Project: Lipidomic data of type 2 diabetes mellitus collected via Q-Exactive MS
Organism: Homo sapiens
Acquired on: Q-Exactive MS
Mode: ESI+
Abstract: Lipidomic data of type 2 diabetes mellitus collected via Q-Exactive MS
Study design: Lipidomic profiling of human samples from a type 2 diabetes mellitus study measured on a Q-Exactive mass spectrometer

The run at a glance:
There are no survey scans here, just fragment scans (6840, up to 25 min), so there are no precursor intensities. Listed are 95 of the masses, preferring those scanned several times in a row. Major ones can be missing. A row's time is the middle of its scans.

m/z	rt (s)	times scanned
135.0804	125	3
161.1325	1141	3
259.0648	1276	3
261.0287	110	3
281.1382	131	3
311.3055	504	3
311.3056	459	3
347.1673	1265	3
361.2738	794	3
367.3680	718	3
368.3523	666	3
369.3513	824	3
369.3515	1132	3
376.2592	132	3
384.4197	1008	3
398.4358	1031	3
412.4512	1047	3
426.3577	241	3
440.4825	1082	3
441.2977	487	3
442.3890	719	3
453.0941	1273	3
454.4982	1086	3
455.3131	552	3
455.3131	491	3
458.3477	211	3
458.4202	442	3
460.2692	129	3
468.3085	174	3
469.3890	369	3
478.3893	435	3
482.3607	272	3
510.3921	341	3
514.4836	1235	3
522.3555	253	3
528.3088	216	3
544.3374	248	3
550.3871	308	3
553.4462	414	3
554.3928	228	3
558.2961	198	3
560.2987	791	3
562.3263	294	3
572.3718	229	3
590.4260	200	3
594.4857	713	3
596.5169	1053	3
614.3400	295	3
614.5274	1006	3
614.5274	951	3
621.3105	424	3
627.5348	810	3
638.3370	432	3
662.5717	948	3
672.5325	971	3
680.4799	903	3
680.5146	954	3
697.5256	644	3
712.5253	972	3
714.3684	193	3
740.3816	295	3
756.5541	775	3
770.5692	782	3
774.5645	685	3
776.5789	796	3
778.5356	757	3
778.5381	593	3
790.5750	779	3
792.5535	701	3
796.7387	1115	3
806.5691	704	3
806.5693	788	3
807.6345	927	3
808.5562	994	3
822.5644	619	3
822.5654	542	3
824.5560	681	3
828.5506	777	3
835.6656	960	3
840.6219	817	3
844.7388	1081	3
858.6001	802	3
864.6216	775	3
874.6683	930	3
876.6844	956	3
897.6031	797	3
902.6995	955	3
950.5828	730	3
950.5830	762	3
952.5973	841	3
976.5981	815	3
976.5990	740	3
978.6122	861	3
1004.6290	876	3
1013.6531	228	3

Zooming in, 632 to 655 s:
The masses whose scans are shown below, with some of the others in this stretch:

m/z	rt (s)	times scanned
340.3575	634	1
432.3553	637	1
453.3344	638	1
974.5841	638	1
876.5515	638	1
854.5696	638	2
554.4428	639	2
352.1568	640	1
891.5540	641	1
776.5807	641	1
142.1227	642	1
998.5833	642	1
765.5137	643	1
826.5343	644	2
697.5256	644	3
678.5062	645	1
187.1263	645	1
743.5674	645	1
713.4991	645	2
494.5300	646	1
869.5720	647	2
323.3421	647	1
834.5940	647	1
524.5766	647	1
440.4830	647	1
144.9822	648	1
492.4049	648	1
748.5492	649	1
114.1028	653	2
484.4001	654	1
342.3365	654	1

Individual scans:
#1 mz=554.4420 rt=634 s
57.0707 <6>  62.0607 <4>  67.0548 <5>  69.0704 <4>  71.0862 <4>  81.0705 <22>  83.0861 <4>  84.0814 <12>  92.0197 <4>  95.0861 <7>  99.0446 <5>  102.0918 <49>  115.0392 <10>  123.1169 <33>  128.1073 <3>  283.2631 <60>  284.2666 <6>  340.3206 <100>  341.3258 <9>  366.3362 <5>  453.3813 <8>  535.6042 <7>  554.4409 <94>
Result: The ion is C32H60NO6+. Confidence 0.96.
Assigned peaks: 554.4409 C32H60NO6+ precursor; 283.2631 C18H35O2+; 123.1169 C9H15+; 115.0392 C5H7O3+; 102.0918 C5H12NO+; 99.0446 C5H7O2+; 95.0861 C7H11+; 84.0814 C5H10N+; 81.0705 C6H9+; 71.0862 C5H11+; 67.0548 C5H7+; 62.0607 C2H8NO+; 57.0707 C4H9+

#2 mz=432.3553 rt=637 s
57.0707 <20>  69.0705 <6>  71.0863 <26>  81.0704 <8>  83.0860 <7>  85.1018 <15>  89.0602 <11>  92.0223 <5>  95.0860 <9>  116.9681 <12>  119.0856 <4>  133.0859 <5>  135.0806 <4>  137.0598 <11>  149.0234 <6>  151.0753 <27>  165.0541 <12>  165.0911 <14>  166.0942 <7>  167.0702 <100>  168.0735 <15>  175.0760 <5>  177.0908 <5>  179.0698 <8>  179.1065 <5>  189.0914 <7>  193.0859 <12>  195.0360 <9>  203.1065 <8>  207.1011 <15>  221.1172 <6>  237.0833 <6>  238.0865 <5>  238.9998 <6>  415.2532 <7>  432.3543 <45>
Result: Best ion formula, uncertain: C28H47O3+. The selected precursor is its M+1 isotope peak. Confidence 0.82.

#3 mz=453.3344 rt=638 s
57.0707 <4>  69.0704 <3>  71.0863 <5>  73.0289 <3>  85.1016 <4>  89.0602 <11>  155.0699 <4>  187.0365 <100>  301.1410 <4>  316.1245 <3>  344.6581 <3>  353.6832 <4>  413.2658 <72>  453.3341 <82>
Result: Likely formula C28H46O3 ([M+Na]+, ion C28H46NaO3+). Another ion of the same compound would help confirm this. Confidence 0.71.
Assigned peaks: 453.3341 C28H46NaO3+ precursor; 187.0365 C9H8NaO3+; 155.0699 C8H11O3+; 85.1016 C6H13+; 71.0863 C5H11+; 57.0707 C4H9+

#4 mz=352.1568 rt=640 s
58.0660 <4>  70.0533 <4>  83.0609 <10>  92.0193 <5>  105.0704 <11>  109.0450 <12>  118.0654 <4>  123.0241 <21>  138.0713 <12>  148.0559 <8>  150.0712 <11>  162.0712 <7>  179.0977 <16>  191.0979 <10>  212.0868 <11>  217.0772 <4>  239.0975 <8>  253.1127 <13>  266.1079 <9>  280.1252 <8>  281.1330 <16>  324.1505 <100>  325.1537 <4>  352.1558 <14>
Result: Low-mass fragments fit 105.0704 C8H9+, 83.0609 C4H7N2+.

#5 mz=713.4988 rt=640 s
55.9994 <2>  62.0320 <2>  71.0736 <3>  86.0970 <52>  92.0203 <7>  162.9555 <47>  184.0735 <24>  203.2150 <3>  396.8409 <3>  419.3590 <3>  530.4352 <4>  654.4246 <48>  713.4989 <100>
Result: Tentatively the lipid SM 32:1;O2 (C37H75N2O6P, [M+K]+). A better scan would help confirm this. Confidence 0.67.
Assigned peaks: 713.4989 C37H75KN2O6P+ precursor; 86.0970 C5H12N+

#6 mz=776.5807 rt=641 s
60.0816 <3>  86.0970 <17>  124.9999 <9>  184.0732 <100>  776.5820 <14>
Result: Likely formula C42H82NO9P ([M+H]+, ion C42H83NO9P+). Confidence 0.85.
Assigned peaks: 776.5820 C42H83NO9P+ precursor; 184.0732 C5H15NO4P+; 124.9999 C2H6O4P+; 86.0970 C5H12N+

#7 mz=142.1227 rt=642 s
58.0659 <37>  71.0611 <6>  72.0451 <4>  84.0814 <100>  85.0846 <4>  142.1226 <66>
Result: Likely formula C8H15NO ([M+H]+, ion C8H16NO+). Confidence 0.72.
Assigned peaks: 142.1226 C8H16NO+ precursor; 84.0814 C5H10N+ (loss of C3H6O); 72.0451 C3H6NO+ (loss of C5H10); 58.0659 C3H8N+ (loss of C5H8O)

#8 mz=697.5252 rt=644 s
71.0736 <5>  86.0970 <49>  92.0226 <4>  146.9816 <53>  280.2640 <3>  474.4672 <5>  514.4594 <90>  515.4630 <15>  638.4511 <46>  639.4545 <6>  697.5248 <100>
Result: Comes out with scan 5, and the two masses fit one molecule, C37H75N2O6P, as [M+K]+ there and [M+Na]+ here. That would make the ion C37H75N2NaO6P+.

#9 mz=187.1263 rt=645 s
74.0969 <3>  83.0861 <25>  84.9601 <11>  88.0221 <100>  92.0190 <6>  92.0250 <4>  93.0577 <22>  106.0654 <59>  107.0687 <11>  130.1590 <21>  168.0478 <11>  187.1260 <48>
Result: Tentatively 3-cyclohexyl-1,1-dimethylthiourea, CN(C)C(=S)NC1CCCCC1 or a related isomer (C9H18N2S, [M+H]+). Confidence 0.52.
Assigned peaks: 187.1260 C9H19N2S+ precursor; 93.0577 C6H7N+•; 88.0221 C3H6NS+ (loss of C6H13N); 83.0861 C6H11+
Possible structures for C9H18N2S [M+H]+ (probability): 3-cyclohexyl-1,1-dimethylthiourea, CN(C)C(=S)NC1CCCCC1 (0.36); not listed (0.64)

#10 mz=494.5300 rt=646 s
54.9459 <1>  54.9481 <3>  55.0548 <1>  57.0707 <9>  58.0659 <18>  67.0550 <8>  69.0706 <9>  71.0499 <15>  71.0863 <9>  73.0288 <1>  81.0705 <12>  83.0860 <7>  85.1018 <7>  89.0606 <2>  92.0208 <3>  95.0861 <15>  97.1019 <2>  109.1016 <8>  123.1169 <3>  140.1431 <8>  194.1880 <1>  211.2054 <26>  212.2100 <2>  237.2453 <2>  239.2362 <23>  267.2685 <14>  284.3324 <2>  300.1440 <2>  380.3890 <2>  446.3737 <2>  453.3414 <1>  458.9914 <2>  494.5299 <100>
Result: Low-mass fragments fit 123.1169 C9H15+, 109.1016 C8H13+, 97.1019 C7H13+, 95.0861 C7H11+, 85.1018 C6H13+, 83.0860 C6H11+, 81.0705 C6H9+, 71.0863 C5H11+, 71.0499 C4H7O+, 69.0706 C5H9+, 67.0550 C5H7+.

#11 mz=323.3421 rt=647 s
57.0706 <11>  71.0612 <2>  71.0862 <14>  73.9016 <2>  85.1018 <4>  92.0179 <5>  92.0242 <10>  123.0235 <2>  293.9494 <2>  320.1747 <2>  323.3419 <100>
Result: Likely formula C21H42N2 ([M+H]+, ion C21H43N2+). Confidence 0.86.
Assigned peaks: 323.3419 C21H43N2+ precursor; 85.1018 C6H13+; 71.0862 C5H11+; 71.0612 C3H7N2+; 57.0706 C4H9+
Possible structures for C21H42N2 [M+H]+ (probability): 3-(octadecylamino)propanenitrile, CCCCCCCCCCCCCCCCCCNCCC#N (0.25); not listed (0.75)

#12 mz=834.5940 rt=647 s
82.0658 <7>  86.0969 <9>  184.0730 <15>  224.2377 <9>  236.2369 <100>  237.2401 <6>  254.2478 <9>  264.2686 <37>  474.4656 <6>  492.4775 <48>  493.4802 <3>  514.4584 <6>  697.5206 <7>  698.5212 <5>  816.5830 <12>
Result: The ion is C44H84NO13+.

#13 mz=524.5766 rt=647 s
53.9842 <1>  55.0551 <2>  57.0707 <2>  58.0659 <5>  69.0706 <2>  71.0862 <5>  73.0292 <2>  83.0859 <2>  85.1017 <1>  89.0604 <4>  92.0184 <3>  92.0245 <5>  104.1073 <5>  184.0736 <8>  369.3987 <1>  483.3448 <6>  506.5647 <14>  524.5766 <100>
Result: Low-mass fragments fit 104.1073 C5H14NO+, 92.0245 C4H2N3+, 89.0604 C4H9O2+, 85.1017 C6H13+, 83.0859 C6H11+, 73.0292 C3H5O2+, 71.0862 C5H11+. Possible markers: 104.1073 (choline), 89.0604 (polyethylene glycol unit).

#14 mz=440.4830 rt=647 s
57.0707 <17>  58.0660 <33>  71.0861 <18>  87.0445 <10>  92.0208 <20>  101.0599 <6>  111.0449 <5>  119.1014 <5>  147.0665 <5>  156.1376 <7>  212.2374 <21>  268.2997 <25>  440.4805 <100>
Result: Low-mass fragments fit 147.0665 C7H7N4+, 111.0449 C6H7O2+, 101.0599 C5H9O2+, 87.0445 C4H7O2+, 71.0861 C5H11+.

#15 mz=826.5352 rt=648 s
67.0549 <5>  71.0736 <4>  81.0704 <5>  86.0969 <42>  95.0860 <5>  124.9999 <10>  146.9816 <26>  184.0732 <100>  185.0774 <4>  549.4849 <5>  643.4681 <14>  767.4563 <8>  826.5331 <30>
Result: Best ion formula, uncertain: C46H78NNaO8P+. Confidence 0.84. Class: Glycerophospholipids.
Assigned peaks: 826.5331 C46H78NNaO8P+ precursor; 146.9816 C2H5NaO4P+; 95.0860 C7H11+; 86.0969 C5H12N+; 81.0704 C6H9+; 67.0549 C5H7+

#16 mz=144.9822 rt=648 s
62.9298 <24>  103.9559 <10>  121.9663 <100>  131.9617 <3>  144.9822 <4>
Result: Likely inorganic or metal-containing ion. Confidence 0.80.

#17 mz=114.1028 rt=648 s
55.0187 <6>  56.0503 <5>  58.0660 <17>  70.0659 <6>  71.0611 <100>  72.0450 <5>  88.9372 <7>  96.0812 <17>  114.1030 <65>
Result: Likely formula C5H11N3 ([M+H]+, ion C5H12N3+). Confidence 0.73.
Assigned peaks: 114.1030 C5H12N3+ precursor; 71.0611 C3H7N2+ (loss of C2H5N); 70.0659 C4H8N+ (loss of CH4N2); 58.0660 C3H8N+ (loss of C2H4N2); 56.0503 C3H6N+ (loss of C2H6N2)

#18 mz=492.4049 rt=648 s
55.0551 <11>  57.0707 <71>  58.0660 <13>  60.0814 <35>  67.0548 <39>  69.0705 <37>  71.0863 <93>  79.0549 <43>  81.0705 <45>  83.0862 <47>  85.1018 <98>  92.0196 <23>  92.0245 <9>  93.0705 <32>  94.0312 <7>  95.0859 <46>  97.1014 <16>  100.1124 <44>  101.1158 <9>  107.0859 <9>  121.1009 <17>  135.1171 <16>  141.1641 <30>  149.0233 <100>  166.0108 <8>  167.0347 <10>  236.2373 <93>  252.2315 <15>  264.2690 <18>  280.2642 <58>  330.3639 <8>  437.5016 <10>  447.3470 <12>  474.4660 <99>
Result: Best ion formula, uncertain: C30H54NO4+. Confidence 0.54.
Assigned peaks: 447.3470 C28H47O4+ (loss of C2H7N); 280.2642 C18H34NO+; 264.2690 C18H34N+; 236.2373 C16H30N+; 167.0347 C8H7O4+; 149.0233 C8H5O3+; 141.1641 C10H21+; 135.1171 C10H15+; 121.1009 C9H13+; 107.0859 C8H11+; 100.1124 C6H14N+; 97.1014 C7H13+; 95.0859 C7H11+; 93.0705 C7H9+; 85.1018 C6H13+; 83.0862 C6H11+; 81.0705 C6H9+; 79.0549 C6H7+; 71.0863 C5H11+; 69.0705 C5H9+; 67.0548 C5H7+; 60.0814 C3H10N+; 58.0660 C3H8N+; 57.0707 C4H9+; 55.0551 C4H7+

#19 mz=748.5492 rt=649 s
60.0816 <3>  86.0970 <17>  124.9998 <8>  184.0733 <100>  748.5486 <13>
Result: Probably PC 32:1;O, C40H78NO9P, as [M+H]+. Confidence 0.81.
Assigned peaks: 748.5486 C40H79NO9P+ precursor; 184.0733 C5H15NO4P+; 124.9998 C2H6O4P+; 86.0970 C5H12N+

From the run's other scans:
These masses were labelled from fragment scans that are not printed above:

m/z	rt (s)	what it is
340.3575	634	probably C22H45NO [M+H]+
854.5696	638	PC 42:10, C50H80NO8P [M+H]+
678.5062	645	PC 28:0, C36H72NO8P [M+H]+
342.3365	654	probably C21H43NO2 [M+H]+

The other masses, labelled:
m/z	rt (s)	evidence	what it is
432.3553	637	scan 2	perhaps an isotope peak of C28H47O3+
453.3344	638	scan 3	probably C28H46O3 [M+Na]+
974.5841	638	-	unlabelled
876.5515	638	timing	probably [M+Na]+ of the molecule that gives 854.5696 (PC 42:10)
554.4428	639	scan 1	C32H60NO6+
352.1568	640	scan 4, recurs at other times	unlabelled (perhaps background, or a peak's tail)
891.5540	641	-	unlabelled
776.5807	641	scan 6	probably C42H82NO9P [M+H]+
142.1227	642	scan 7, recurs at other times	probably C8H15NO [M+H]+ (perhaps background, or a peak's tail)
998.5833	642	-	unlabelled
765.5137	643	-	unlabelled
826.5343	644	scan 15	tentatively C46H78NNaO8P+
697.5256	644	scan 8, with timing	probably [M+Na]+ of the molecule that gives 713.4991 (tentatively SM 32:1;O2)
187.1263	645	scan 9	tentatively 3-cyclohexyl-1,1-dimethylthiourea or an isomer, C9H18N2S [M+H]+
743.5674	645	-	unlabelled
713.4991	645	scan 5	tentatively SM 32:1;O2, C37H75N2O6P [M+K]+
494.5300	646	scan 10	unlabelled
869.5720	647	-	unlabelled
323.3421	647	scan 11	probably C21H42N2 [M+H]+
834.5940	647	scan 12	probably C44H84NO13+
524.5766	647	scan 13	unlabelled
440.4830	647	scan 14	unlabelled
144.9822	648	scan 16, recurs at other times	probably an inorganic or metal-containing ion (perhaps background, or a peak's tail)
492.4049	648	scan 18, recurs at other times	tentatively C30H54NO4+ (perhaps background, or a peak's tail)
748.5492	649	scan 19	likely PC 32:1;O, C40H78NO9P [M+H]+
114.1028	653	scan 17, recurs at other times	probably C5H11N3 [M+H]+ (perhaps background, or a peak's tail)
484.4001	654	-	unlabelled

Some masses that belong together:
- At 638 s, 2 masses probably come from one molecule, PC 42:10 (C50H80NO8P): 854.5696 [M+H]+ and 876.5515 [M+Na]+.
- At 645 s, 2 masses probably come from one molecule, tentatively SM 32:1;O2 (C37H75N2O6P): 713.4991 [M+K]+ and 697.5256 [M+Na]+.